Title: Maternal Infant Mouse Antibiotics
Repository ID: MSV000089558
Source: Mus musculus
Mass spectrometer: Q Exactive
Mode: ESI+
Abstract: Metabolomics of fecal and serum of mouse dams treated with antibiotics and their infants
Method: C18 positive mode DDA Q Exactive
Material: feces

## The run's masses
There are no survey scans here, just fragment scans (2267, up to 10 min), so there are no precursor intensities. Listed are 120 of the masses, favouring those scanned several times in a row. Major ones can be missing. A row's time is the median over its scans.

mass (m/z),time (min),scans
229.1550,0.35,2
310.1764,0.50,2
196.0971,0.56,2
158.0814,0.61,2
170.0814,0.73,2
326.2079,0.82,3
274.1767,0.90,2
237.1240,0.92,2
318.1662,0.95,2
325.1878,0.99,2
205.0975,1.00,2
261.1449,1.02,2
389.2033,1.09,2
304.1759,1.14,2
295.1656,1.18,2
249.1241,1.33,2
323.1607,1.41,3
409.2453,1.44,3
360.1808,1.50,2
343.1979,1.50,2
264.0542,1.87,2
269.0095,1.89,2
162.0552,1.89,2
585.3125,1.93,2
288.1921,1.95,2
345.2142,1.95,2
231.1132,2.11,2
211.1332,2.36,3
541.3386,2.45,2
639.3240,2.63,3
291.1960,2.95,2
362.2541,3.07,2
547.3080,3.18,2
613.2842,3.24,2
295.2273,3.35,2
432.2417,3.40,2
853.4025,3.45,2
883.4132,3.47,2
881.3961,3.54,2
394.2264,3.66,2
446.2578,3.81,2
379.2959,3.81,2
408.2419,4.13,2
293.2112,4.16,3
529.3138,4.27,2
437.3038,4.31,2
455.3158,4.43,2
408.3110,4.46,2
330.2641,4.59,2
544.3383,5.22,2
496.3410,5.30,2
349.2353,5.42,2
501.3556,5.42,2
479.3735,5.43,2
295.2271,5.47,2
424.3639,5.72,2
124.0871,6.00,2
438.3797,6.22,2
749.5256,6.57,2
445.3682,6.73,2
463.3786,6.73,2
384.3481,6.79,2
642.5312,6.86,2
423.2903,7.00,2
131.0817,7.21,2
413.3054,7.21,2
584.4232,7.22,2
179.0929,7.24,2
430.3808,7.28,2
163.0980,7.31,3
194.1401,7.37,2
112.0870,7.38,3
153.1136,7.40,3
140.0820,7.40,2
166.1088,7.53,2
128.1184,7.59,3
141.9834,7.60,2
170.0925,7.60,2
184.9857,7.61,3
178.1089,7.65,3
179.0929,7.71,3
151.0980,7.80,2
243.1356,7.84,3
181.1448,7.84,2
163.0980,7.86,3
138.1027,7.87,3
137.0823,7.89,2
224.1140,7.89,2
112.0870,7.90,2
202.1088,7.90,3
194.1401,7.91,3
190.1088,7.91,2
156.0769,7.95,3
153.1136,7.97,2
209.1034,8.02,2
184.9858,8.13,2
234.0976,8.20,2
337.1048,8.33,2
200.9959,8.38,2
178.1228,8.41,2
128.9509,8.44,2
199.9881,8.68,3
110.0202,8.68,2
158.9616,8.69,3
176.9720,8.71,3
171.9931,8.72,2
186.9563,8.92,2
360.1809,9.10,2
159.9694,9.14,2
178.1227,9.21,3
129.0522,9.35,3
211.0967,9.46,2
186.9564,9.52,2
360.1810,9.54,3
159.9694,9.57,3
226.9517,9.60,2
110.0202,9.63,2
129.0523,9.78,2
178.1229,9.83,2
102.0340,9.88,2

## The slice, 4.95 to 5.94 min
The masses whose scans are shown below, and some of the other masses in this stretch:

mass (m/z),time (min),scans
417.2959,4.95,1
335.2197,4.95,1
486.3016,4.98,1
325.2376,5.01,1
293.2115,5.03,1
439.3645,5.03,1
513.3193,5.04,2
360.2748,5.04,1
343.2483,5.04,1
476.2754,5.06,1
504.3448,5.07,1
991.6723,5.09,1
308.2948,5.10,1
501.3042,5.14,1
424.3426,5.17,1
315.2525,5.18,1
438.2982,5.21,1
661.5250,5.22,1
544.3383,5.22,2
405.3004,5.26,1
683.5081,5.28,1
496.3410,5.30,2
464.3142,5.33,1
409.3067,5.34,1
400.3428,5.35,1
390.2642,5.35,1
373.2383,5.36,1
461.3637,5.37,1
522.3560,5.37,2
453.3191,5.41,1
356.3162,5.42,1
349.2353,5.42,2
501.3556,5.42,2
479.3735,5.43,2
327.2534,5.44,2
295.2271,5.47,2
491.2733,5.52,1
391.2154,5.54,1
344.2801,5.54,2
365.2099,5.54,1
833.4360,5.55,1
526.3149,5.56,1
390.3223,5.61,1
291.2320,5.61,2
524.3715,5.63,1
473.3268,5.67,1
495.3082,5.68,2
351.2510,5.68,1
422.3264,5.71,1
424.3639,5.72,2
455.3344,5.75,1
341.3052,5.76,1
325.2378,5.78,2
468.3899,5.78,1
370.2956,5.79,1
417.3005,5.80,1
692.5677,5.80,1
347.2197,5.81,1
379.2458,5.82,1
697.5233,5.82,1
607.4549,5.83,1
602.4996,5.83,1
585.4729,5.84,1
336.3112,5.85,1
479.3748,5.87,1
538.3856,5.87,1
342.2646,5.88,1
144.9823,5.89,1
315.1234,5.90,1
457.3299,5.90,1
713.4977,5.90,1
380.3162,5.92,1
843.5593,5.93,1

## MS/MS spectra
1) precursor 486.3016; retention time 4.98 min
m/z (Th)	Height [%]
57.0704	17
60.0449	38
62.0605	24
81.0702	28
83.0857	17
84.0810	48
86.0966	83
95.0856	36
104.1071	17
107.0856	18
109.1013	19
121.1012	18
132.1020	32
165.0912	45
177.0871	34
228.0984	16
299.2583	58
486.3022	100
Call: Fragments with one fitting formula: 165.0912 C10H13O2+, 132.1020 C6H14NO2+, 109.1013 C8H13+, 107.0856 C8H11+, 104.1071 C5H14NO+, 95.0856 C7H11+, 86.0966 C5H12N+, 84.0810 C5H10N+, 83.0857 C6H11+, 81.0702 C6H9+, 62.0605 C2H8NO+, 60.0449 C2H6NO+, 57.0704 C4H9+. Possible markers: 104.1071 (choline), 86.0966 (leucine or isoleucine immonium), 84.0810 (lysine or pipecolate immonium). Candidate ion formulas, none certain: C32H40NO3+ 0.35.

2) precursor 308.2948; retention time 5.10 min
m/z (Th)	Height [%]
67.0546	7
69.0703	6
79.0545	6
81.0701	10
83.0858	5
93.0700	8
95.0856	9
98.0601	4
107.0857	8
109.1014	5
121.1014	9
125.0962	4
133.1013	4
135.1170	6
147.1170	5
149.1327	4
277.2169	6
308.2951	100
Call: A weak lead: FA 20:2 amide, C20H37NO, [M+H]+. This scan alone may not settle the call.
Peaks:
308.2951 = C20H38NO+ precursor
149.1327 = C11H17+
147.1170 = C11H15+
135.1170 = C10H15+
125.0962 = C8H13O+
109.1014 = C8H13+
107.0857 = C8H11+
98.0601 = C5H8NO+
95.0856 = C7H11+
93.0700 = C7H9+
83.0858 = C6H11+
81.0701 = C6H9+
79.0545 = C6H7+
69.0703 = C5H9+
67.0546 = C5H7+

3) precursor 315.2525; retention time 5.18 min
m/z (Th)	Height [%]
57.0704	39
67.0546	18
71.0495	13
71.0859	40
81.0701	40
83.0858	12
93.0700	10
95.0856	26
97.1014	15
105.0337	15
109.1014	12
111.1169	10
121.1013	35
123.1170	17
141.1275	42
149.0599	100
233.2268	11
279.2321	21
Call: Ion C18H35O4+, likely [M+H]+ of C18H34O4; structure open.
Peaks:
279.2321 = C18H31O2+ (2 H2O lost)
233.2268 = C17H29+
141.1275 = C9H17O+
123.1170 = C9H15+
111.1169 = C8H15+
109.1014 = C8H13+
105.0337 = C7H5O+
97.1014 = C7H13+
95.0856 = C7H11+
93.0700 = C7H9+
83.0858 = C6H11+
81.0701 = C6H9+
71.0859 = C5H11+
71.0495 = C4H7O+
67.0546 = C5H7+
57.0704 = C4H9+

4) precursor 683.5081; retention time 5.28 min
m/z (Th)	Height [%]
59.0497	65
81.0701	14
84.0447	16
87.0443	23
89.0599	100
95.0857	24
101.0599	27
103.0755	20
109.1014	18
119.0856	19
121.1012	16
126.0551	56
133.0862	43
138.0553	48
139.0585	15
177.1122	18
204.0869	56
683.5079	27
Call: Tentative composition C37H72NaO9+. Another ion of the same compound would help confirm this.
Peaks:
683.5079 = C37H72NaO9+ precursor
119.0856 = C9H11+
109.1014 = C8H13+
103.0755 = C5H11O2+
101.0599 = C5H9O2+
95.0857 = C7H11+
87.0443 = C4H7O2+
81.0701 = C6H9+
59.0497 = C3H7O+

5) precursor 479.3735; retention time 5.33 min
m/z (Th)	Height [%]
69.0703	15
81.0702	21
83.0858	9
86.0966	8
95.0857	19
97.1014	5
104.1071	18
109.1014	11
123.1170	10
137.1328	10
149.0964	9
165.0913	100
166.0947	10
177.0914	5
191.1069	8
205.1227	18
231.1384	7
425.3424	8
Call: Tentatively Cc1c(C)c2c(c(C)c1O)CCC(C)(CCCC(C)CCCC(C)(O)CCC(O)C(C)(C)O)O2 or a related isomer (C29H50O5, [M+H]+). Likely class: Prenol lipids.
Peaks:
425.3424 = C29H45O2+ (3 H2O lost)
231.1384 = C15H19O2+
205.1227 = C13H17O2+
191.1069 = C12H15O2+
177.0914 = C11H13O2+
165.0913 = C10H13O2+
149.0964 = C10H13O+
137.1328 = C10H17+
123.1170 = C9H15+
109.1014 = C8H13+
97.1014 = C7H13+
95.0857 = C7H11+
83.0858 = C6H11+
81.0702 = C6H9+
69.0703 = C5H9+
Ranked candidates for C29H50O5 [M+H]+:
0.11 Cc1c(C)c2c(c(C)c1O)CCC(C)(CCCC(C)CCCC(C)(O)CCC(O)C(C)(C)O)O2
0.06 CCC(O)C(O)CCC(C)(O)CCCC(C)CCCC1(C)CCc2c(C)c(O)c(C)c(C)c2O1
0.04 Cc1c(C)c2c(c(C)c1O)CCC(C)(CCCC(CO)CCCC(CO)CCCC(C)CO)O2
0.79 other

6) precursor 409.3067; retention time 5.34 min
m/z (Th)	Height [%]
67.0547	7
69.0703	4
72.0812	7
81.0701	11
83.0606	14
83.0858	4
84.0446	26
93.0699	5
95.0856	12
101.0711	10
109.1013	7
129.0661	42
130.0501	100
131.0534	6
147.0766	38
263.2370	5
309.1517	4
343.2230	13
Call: A weak lead: FA 18:2 amide of glutamine, C23H40N2O4, [M+H]+.
Peaks:
263.2370 = C18H31O+
147.0766 = C5H11N2O3+
130.0501 = C5H8NO3+
129.0661 = C5H9N2O2+
109.1013 = C8H13+
101.0711 = C4H9N2O+
95.0856 = C7H11+
93.0699 = C7H9+
84.0446 = C4H6NO+
83.0858 = C6H11+
83.0606 = C4H7N2+
81.0701 = C6H9+
72.0812 = C4H10N+
69.0703 = C5H9+
67.0547 = C5H7+

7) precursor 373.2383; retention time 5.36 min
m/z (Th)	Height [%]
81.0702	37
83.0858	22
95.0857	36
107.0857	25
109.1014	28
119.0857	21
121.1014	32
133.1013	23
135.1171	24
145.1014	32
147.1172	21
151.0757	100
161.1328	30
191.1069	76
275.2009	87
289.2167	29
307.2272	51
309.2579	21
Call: Ion C23H33O4+, likely [M+H]+ of C23H32O4; structure open. This scan alone may not settle the call.
Peaks:
307.2272 = C19H31O3+ (C4H2O lost)
289.2167 = C19H29O2+ (C4H4O2 lost)
275.2009 = C18H27O2+ (C5H6O2 lost)
191.1069 = C12H15O2+
161.1328 = C12H17+
151.0757 = C9H11O2+
147.1172 = C11H15+
145.1014 = C11H13+
135.1171 = C10H15+
119.0857 = C9H11+
109.1014 = C8H13+
107.0857 = C8H11+
95.0857 = C7H11+
83.0858 = C6H11+
81.0702 = C6H9+
Ranked candidates for C23H32O4 [M+H]+:
0.16 9'-carboxy-gamma-tocotrienol, CC(=CCCC1(C)CCc2cc(O)c(C)c(C)c2O1)CCC=C(C)C(=O)O
0.10 COc1cc(C)c2c(c1)CCC(C)(CCC=C(C)CC=CC(C)C(=O)O)O2
0.04 COC(=O)C(C)=CCCC(C)=CCCC1(C)CCc2cc(O)cc(C)c2O1
0.70 other

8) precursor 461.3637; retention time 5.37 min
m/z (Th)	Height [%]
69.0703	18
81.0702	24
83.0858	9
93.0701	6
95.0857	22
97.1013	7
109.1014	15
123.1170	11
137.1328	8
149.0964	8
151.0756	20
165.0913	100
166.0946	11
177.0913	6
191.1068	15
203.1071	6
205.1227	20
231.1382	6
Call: Appears at about the same time as scan 5, and the two masses fit one molecule, C29H50O5, as [M+H]+ there and [M+H-H2O]+ here. Going by this scan only: Tentatively 13'-carboxy-alpha-tocopherol, Cc1c(C)c2c(c(C)c1O)CCC(C)(CCCC(C)CCCC(C)CCCC(C)C(=O)O)O2 or a related isomer (C29H48O4, [M+H]+). Likely class: Prenol lipids.
Peaks:
231.1382 = C15H19O2+
205.1227 = C13H17O2+
203.1071 = C13H15O2+
191.1068 = C12H15O2+
177.0913 = C11H13O2+
165.0913 = C10H13O2+
151.0756 = C9H11O2+
149.0964 = C10H13O+
137.1328 = C10H17+
123.1170 = C9H15+
109.1014 = C8H13+
97.1013 = C7H13+
95.0857 = C7H11+
93.0701 = C7H9+
83.0858 = C6H11+
81.0702 = C6H9+
69.0703 = C5H9+
Ranked candidates for C29H48O4 [M+H]+:
0.32 13'-carboxy-alpha-tocopherol, Cc1c(C)c2c(c(C)c1O)CCC(C)(CCCC(C)CCCC(C)CCCC(C)C(=O)O)O2
0.68 other

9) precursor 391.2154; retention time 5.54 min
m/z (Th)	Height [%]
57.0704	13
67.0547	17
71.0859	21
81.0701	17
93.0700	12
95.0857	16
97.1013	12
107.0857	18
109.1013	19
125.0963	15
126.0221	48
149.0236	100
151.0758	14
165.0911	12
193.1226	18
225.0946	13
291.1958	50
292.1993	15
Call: Tentative composition C19H35O6S+. Another ion of the same compound would help confirm this.
Peaks:
291.1958 = C18H27O3+
193.1226 = C12H17O2+
165.0911 = C10H13O2+
151.0758 = C9H11O2+
149.0236 = C8H5O3+
125.0963 = C8H13O+
109.1013 = C8H13+
107.0857 = C8H11+
97.1013 = C7H13+
95.0857 = C7H11+
93.0700 = C7H9+
81.0701 = C6H9+
71.0859 = C5H11+
67.0547 = C5H7+
57.0704 = C4H9+

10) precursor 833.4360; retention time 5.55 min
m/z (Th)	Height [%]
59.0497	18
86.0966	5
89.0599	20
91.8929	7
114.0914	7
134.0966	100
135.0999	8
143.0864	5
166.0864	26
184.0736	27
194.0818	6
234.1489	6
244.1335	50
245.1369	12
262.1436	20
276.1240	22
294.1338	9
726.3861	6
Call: Fragments with one fitting formula: 166.0864 C9H12NO2+, 134.0966 C9H12N+, 114.0914 C6H12NO+, 89.0599 C4H9O2+, 86.0966 C5H12N+, 59.0497 C3H7O+. Possible markers: 89.0599 (polyethylene glycol unit).

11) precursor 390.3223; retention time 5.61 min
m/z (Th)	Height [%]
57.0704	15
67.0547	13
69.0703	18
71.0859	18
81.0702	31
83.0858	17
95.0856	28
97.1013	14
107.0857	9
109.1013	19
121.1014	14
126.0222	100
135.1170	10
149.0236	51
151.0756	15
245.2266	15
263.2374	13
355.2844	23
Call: Ion C21H44NO5+, likely [M+NH4]+ of C21H40O5; structure open. This scan alone may not settle the call.
Peaks:
355.2844 = C21H39O4+ (H2O + NH3 lost)
263.2374 = C18H31O+
245.2266 = C18H29+
151.0756 = C9H11O2+
135.1170 = C10H15+
109.1013 = C8H13+
107.0857 = C8H11+
97.1013 = C7H13+
95.0856 = C7H11+
83.0858 = C6H11+
81.0702 = C6H9+
71.0859 = C5H11+
69.0703 = C5H9+
67.0547 = C5H7+
57.0704 = C4H9+

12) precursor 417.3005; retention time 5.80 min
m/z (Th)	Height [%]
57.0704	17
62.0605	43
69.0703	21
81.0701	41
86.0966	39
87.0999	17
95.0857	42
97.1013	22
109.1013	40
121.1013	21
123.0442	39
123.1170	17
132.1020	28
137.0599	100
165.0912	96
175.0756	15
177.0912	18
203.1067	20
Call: Fragments with one fitting formula: 165.0912 C10H13O2+, 137.0599 C8H9O2+, 132.1020 C6H14NO2+, 123.1170 C9H15+, 123.0442 C7H7O2+, 109.1013 C8H13+, 97.1013 C7H13+, 95.0857 C7H11+, 86.0966 C5H12N+, 81.0701 C6H9+, 69.0703 C5H9+, 62.0605 C2H8NO+, 57.0704 C4H9+. Possible markers: 86.0966 (leucine or isoleucine immonium).

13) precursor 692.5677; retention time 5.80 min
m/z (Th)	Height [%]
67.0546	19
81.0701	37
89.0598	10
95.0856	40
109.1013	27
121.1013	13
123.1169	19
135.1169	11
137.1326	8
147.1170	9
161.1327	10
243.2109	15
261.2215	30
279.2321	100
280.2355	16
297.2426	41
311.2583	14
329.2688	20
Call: Tentative composition C38H78NO9+.
Peaks:
329.2688 = C19H37O4+
311.2583 = C19H35O3+
297.2426 = C18H33O3+
279.2321 = C18H31O2+
261.2215 = C18H29O+
243.2109 = C18H27+
161.1327 = C12H17+
147.1170 = C11H15+
137.1326 = C10H17+
135.1169 = C10H15+
123.1169 = C9H15+
109.1013 = C8H13+
95.0856 = C7H11+
81.0701 = C6H9+
67.0546 = C5H7+

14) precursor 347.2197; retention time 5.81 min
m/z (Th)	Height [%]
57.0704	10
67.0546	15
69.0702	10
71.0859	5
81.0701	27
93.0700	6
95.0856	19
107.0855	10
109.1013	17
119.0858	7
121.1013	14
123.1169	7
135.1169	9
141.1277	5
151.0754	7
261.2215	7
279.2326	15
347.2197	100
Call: Tentative composition C19H32NaO4+.
Peaks:
347.2197 = C19H32NaO4+ precursor
279.2326 = C18H31O2+ (CHNaO2 lost)
261.2215 = C18H29O+ (CH3NaO3 lost)
151.0754 = C9H11O2+
141.1277 = C9H17O+
135.1169 = C10H15+
123.1169 = C9H15+
119.0858 = C9H11+
109.1013 = C8H13+
107.0855 = C8H11+
95.0856 = C7H11+
93.0700 = C7H9+
81.0701 = C6H9+
71.0859 = C5H11+
69.0702 = C5H9+
67.0546 = C5H7+
57.0704 = C4H9+

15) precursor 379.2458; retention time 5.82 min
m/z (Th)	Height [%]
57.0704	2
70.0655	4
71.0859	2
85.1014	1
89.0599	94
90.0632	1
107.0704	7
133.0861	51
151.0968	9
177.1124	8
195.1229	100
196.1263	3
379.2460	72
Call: Ion C20H36NaO5+, likely [M+Na]+ of C20H36O5; structure open. Another ion of the same compound would help confirm this.
Peaks:
379.2460 = C20H36NaO5+ precursor
195.1229 = C8H19O5+
151.0968 = C6H15O4+
107.0704 = C4H11O3+

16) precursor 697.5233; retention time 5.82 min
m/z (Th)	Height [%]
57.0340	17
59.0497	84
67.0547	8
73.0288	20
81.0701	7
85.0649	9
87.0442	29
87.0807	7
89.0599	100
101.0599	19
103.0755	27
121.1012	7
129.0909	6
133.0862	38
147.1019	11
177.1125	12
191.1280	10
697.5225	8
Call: Fragments with one fitting formula: 147.1019 C7H15O3+, 129.0909 C7H13O2+, 103.0755 C5H11O2+, 101.0599 C5H9O2+, 89.0599 C4H9O2+, 87.0807 C5H11O+, 87.0442 C4H7O2+, 85.0649 C5H9O+, 81.0701 C6H9+, 73.0288 C3H5O2+, 67.0547 C5H7+, 59.0497 C3H7O+, 57.0340 C3H5O+. Possible markers: 89.0599 (polyethylene glycol unit). Candidate ion formulas, none certain: C38H74NaO9+ 0.32.

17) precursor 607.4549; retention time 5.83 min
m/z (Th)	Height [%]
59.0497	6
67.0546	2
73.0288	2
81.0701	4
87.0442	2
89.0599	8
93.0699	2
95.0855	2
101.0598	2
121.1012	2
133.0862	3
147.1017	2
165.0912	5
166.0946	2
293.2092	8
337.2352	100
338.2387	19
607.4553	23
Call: Tentative composition C34H64NaO7+.
Peaks:
607.4553 = C34H64NaO7+ precursor
337.2352 = C18H34NaO4+
293.2092 = C16H30NaO3+
165.0912 = C10H13O2+
59.0497 = C3H7O+

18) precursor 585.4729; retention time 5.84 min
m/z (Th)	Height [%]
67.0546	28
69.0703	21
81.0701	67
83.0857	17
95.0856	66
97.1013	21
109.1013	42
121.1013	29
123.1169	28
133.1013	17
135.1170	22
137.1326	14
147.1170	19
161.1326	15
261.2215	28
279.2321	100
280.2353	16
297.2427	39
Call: Tentative composition C34H65O7+.
Peaks:
297.2427 = C18H33O3+
279.2321 = C18H31O2+
261.2215 = C18H29O+
161.1326 = C12H17+
147.1170 = C11H15+
137.1326 = C10H17+
135.1170 = C10H15+
123.1169 = C9H15+
109.1013 = C8H13+
97.1013 = C7H13+
95.0856 = C7H11+
83.0857 = C6H11+
81.0701 = C6H9+
69.0703 = C5H9+
67.0546 = C5H7+

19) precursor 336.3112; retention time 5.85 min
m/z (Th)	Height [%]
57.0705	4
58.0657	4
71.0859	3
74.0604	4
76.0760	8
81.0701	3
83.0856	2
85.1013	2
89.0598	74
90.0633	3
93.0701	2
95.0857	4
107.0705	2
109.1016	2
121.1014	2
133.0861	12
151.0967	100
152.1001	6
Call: Tentatively Triethylene Glycol Monododecyl Ether, CCCCCCCCCCCCOCCOCCOCCO or a related isomer (C18H38O4, [M+NH4]+). Likely class: Organooxygen compounds.
Peaks:
151.0967 = C6H15O4+
57.0705 = C4H9+

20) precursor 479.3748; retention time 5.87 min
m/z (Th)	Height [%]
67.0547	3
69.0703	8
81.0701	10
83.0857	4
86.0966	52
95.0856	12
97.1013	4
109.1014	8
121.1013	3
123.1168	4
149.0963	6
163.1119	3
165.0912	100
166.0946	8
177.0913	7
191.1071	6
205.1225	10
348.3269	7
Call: Fragments with one fitting formula: 165.0912 C10H13O2+, 149.0963 C10H13O+, 109.1014 C8H13+, 95.0856 C7H11+, 86.0966 C5H12N+, 81.0701 C6H9+, 69.0703 C5H9+. Possible markers: 86.0966 (leucine or isoleucine immonium).

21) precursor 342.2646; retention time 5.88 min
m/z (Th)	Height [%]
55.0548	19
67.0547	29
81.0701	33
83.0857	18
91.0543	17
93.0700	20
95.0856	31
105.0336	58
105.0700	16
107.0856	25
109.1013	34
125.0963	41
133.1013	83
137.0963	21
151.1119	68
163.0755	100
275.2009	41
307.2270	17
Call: A weak lead: FA 18:3;O2 methyl ester, C19H32O4, [M+NH4]+.
Peaks:
307.2270 = C19H31O3+ (H2O + NH3 lost)
275.2009 = C18H27O2+
163.0755 = C10H11O2+
151.1119 = C10H15O+
137.0963 = C9H13O+
125.0963 = C8H13O+
109.1013 = C8H13+
107.0856 = C8H11+
105.0700 = C8H9+
105.0336 = C7H5O+
95.0856 = C7H11+
93.0700 = C7H9+
91.0543 = C7H7+
83.0857 = C6H11+
81.0701 = C6H9+
67.0547 = C5H7+
55.0548 = C4H7+

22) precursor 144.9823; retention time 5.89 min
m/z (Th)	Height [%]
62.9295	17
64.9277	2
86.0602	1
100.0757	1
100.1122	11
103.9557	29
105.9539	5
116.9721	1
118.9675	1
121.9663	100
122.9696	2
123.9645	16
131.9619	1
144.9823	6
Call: Likely inorganic or metal-containing ion.

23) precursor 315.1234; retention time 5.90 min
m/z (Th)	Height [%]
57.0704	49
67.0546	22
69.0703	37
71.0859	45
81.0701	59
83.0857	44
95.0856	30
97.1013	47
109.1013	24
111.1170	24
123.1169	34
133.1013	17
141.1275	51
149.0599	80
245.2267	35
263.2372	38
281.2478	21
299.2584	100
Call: The ion is C18H19O5+. This scan alone may not settle the call.
Peaks:
149.0599 = C9H9O2+
109.1013 = C8H13+
97.1013 = C7H13+
95.0856 = C7H11+
83.0857 = C6H11+
81.0701 = C6H9+
71.0859 = C5H11+
69.0703 = C5H9+
67.0546 = C5H7+
57.0704 = C4H9+

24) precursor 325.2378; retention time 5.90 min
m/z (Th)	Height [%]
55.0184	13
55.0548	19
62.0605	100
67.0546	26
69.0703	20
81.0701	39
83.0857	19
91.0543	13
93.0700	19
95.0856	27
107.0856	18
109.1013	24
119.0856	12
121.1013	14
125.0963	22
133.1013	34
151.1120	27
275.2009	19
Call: Ion C19H33O4+, likely [M+H]+ of C19H32O4; structure open.
Peaks:
275.2009 = C18H27O2+
151.1120 = C10H15O+
125.0963 = C8H13O+
119.0856 = C9H11+
109.1013 = C8H13+
107.0856 = C8H11+
95.0856 = C7H11+
93.0700 = C7H9+
91.0543 = C7H7+
83.0857 = C6H11+
81.0701 = C6H9+
69.0703 = C5H9+
67.0546 = C5H7+
55.0548 = C4H7+
55.0184 = C3H3O+

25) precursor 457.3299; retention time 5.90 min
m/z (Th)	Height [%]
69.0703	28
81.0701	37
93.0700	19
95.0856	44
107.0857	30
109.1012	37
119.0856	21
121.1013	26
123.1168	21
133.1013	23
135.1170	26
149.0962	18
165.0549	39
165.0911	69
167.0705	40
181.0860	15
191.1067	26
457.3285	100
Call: Fragments with one fitting formula: 167.0705 C9H11O3+, 165.0911 C10H13O2+, 149.0962 C10H13O+, 135.1170 C10H15+, 123.1168 C9H15+, 119.0856 C9H11+, 109.1012 C8H13+, 107.0857 C8H11+, 95.0856 C7H11+, 93.0700 C7H9+, 81.0701 C6H9+, 69.0703 C5H9+. Candidate ion formulas, none certain: C27H46NaO4+ 0.08. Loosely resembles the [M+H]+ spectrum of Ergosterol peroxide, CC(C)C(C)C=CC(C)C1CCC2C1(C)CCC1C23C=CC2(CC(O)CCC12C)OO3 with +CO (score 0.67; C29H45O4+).

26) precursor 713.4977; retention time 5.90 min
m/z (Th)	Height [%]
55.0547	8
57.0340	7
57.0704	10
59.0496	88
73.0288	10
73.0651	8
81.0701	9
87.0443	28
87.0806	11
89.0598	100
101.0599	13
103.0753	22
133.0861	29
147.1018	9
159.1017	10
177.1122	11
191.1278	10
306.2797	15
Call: Fragments with one fitting formula: 159.1017 C8H15O3+, 147.1018 C7H15O3+, 103.0753 C5H11O2+, 101.0599 C5H9O2+, 89.0598 C4H9O2+, 87.0806 C5H11O+, 87.0443 C4H7O2+, 81.0701 C6H9+, 73.0651 C4H9O+, 73.0288 C3H5O2+, 59.0496 C3H7O+, 57.0704 C4H9+, 57.0340 C3H5O+, 55.0547 C4H7+. Possible markers: 89.0598 (polyethylene glycol unit).

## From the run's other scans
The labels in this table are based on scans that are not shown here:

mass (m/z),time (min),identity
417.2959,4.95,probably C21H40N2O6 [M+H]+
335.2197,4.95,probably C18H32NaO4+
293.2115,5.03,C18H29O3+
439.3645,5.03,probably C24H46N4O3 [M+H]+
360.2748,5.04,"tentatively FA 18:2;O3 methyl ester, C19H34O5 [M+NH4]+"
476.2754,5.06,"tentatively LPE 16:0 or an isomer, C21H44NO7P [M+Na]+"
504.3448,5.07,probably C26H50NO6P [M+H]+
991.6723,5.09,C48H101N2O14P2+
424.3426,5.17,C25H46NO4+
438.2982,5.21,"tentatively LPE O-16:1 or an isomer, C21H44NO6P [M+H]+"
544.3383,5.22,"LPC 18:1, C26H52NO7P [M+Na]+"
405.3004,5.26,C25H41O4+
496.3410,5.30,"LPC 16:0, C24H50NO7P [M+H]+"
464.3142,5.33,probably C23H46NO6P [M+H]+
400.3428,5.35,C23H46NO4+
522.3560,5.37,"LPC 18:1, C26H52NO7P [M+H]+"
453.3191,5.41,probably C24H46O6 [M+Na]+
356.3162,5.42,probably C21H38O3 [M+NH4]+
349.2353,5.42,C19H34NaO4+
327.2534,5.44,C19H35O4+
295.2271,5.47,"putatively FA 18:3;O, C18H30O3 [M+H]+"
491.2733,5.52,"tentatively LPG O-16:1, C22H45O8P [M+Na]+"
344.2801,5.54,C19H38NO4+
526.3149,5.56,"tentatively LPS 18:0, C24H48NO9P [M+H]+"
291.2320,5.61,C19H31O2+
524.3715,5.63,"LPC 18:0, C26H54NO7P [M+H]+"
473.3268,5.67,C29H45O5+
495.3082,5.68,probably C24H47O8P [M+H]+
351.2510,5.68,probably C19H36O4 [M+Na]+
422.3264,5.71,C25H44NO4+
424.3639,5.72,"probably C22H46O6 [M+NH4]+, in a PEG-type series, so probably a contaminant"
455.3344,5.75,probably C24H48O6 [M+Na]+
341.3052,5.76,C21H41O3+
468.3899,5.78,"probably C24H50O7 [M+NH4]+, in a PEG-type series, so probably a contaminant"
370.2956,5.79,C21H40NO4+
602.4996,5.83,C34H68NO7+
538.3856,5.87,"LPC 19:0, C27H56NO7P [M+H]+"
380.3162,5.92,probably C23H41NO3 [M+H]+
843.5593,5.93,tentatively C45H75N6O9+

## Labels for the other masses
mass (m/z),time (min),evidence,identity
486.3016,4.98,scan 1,unlabelled
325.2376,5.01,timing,probably [M+H-H2O]+ of the molecule that gives 360.2748 (tentatively FA 18:2;O3 methyl ester)
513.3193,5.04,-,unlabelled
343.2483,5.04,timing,probably [M+H]+ of the molecule that gives 360.2748 (tentatively FA 18:2;O3 methyl ester)
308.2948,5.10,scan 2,"tentatively FA 20:2 amide, C20H37NO [M+H]+"
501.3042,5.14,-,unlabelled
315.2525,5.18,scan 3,probably C18H34O4 [M+H]+
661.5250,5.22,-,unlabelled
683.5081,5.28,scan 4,tentatively C37H72NaO9+
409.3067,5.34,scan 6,"tentatively FA 18:2 amide of glutamine, C23H40N2O4 [M+H]+"
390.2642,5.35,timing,probably [M+NH4]+ of the molecule that gives 373.2383 (C23H32O4)
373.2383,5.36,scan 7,probably C23H32O4 [M+H]+
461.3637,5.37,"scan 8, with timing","tentatively 13'-carboxy-alpha-tocopherol or an isomer, C29H48O4 [M+H]+, though it may just be [M+H-H2O]+ of the molecule that gives 479.3735 (C29H50O5)"
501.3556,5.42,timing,probably [M+Na]+ of the molecule that gives 479.3735 (C29H50O5)
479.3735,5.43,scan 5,"tentatively Cc1c(C)c2c(c(C)c1O)CCC(C)(CCCC(C)CCCC(C)(O)CCC(O)C(C)(C)O)O2 or an isomer, C29H50O5 [M+H]+"
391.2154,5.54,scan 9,tentatively C19H35O6S+
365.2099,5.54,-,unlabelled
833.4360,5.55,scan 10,unlabelled
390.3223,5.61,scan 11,probably C21H40O5 [M+NH4]+
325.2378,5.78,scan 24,probably C19H32O4 [M+H]+
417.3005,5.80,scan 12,unlabelled
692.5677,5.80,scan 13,tentatively C38H78NO9+
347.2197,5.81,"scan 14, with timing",probably [M+Na]+ of the molecule that gives 342.2646 (tentatively FA 18:3;O2 methyl ester)
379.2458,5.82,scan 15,probably C20H36O5 [M+Na]+
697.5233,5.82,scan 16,unlabelled
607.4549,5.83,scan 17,tentatively C34H64NaO7+
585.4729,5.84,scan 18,tentatively C34H65O7+
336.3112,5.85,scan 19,"tentatively Triethylene Glycol Monododecyl Ether or an isomer, C18H38O4 [M+NH4]+, usually a lab contaminant"
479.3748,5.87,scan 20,unlabelled
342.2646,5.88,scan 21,"tentatively FA 18:3;O2 methyl ester, C19H32O4 [M+NH4]+"
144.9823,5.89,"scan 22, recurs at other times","probably an inorganic or metal-containing ion (perhaps background, or a peak's tail)"
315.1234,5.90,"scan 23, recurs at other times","probably C18H19O5+ (perhaps background, or a peak's tail)"
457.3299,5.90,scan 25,unlabelled
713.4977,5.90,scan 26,unlabelled

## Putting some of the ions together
- At 5.04 min, 3 masses probably come from one molecule, tentatively FA 18:2;O3 methyl ester (C19H34O5): 360.2748 [M+NH4]+, 343.2483 [M+H]+ and 325.2376 [M+H-H2O]+.
- At 5.36 min, 2 masses probably come from one molecule, C23H32O4: 373.2383 [M+H]+ and 390.2642 [M+NH4]+.
- At 5.43 min, 2 masses probably come from one molecule, tentatively Cc1c(C)c2c(c(C)c1O)CCC(C)(CCCC(C)CCCC(C)(O)CCC(O)C(C)(C)O)O2 or an isomer (C29H50O5): 479.3735 [M+H]+ and 501.3556 [M+Na]+.
- At 5.88 min, 2 masses probably come from one molecule, tentatively FA 18:3;O2 methyl ester (C19H32O4): 342.2646 [M+NH4]+ and 347.2197 [M+Na]+.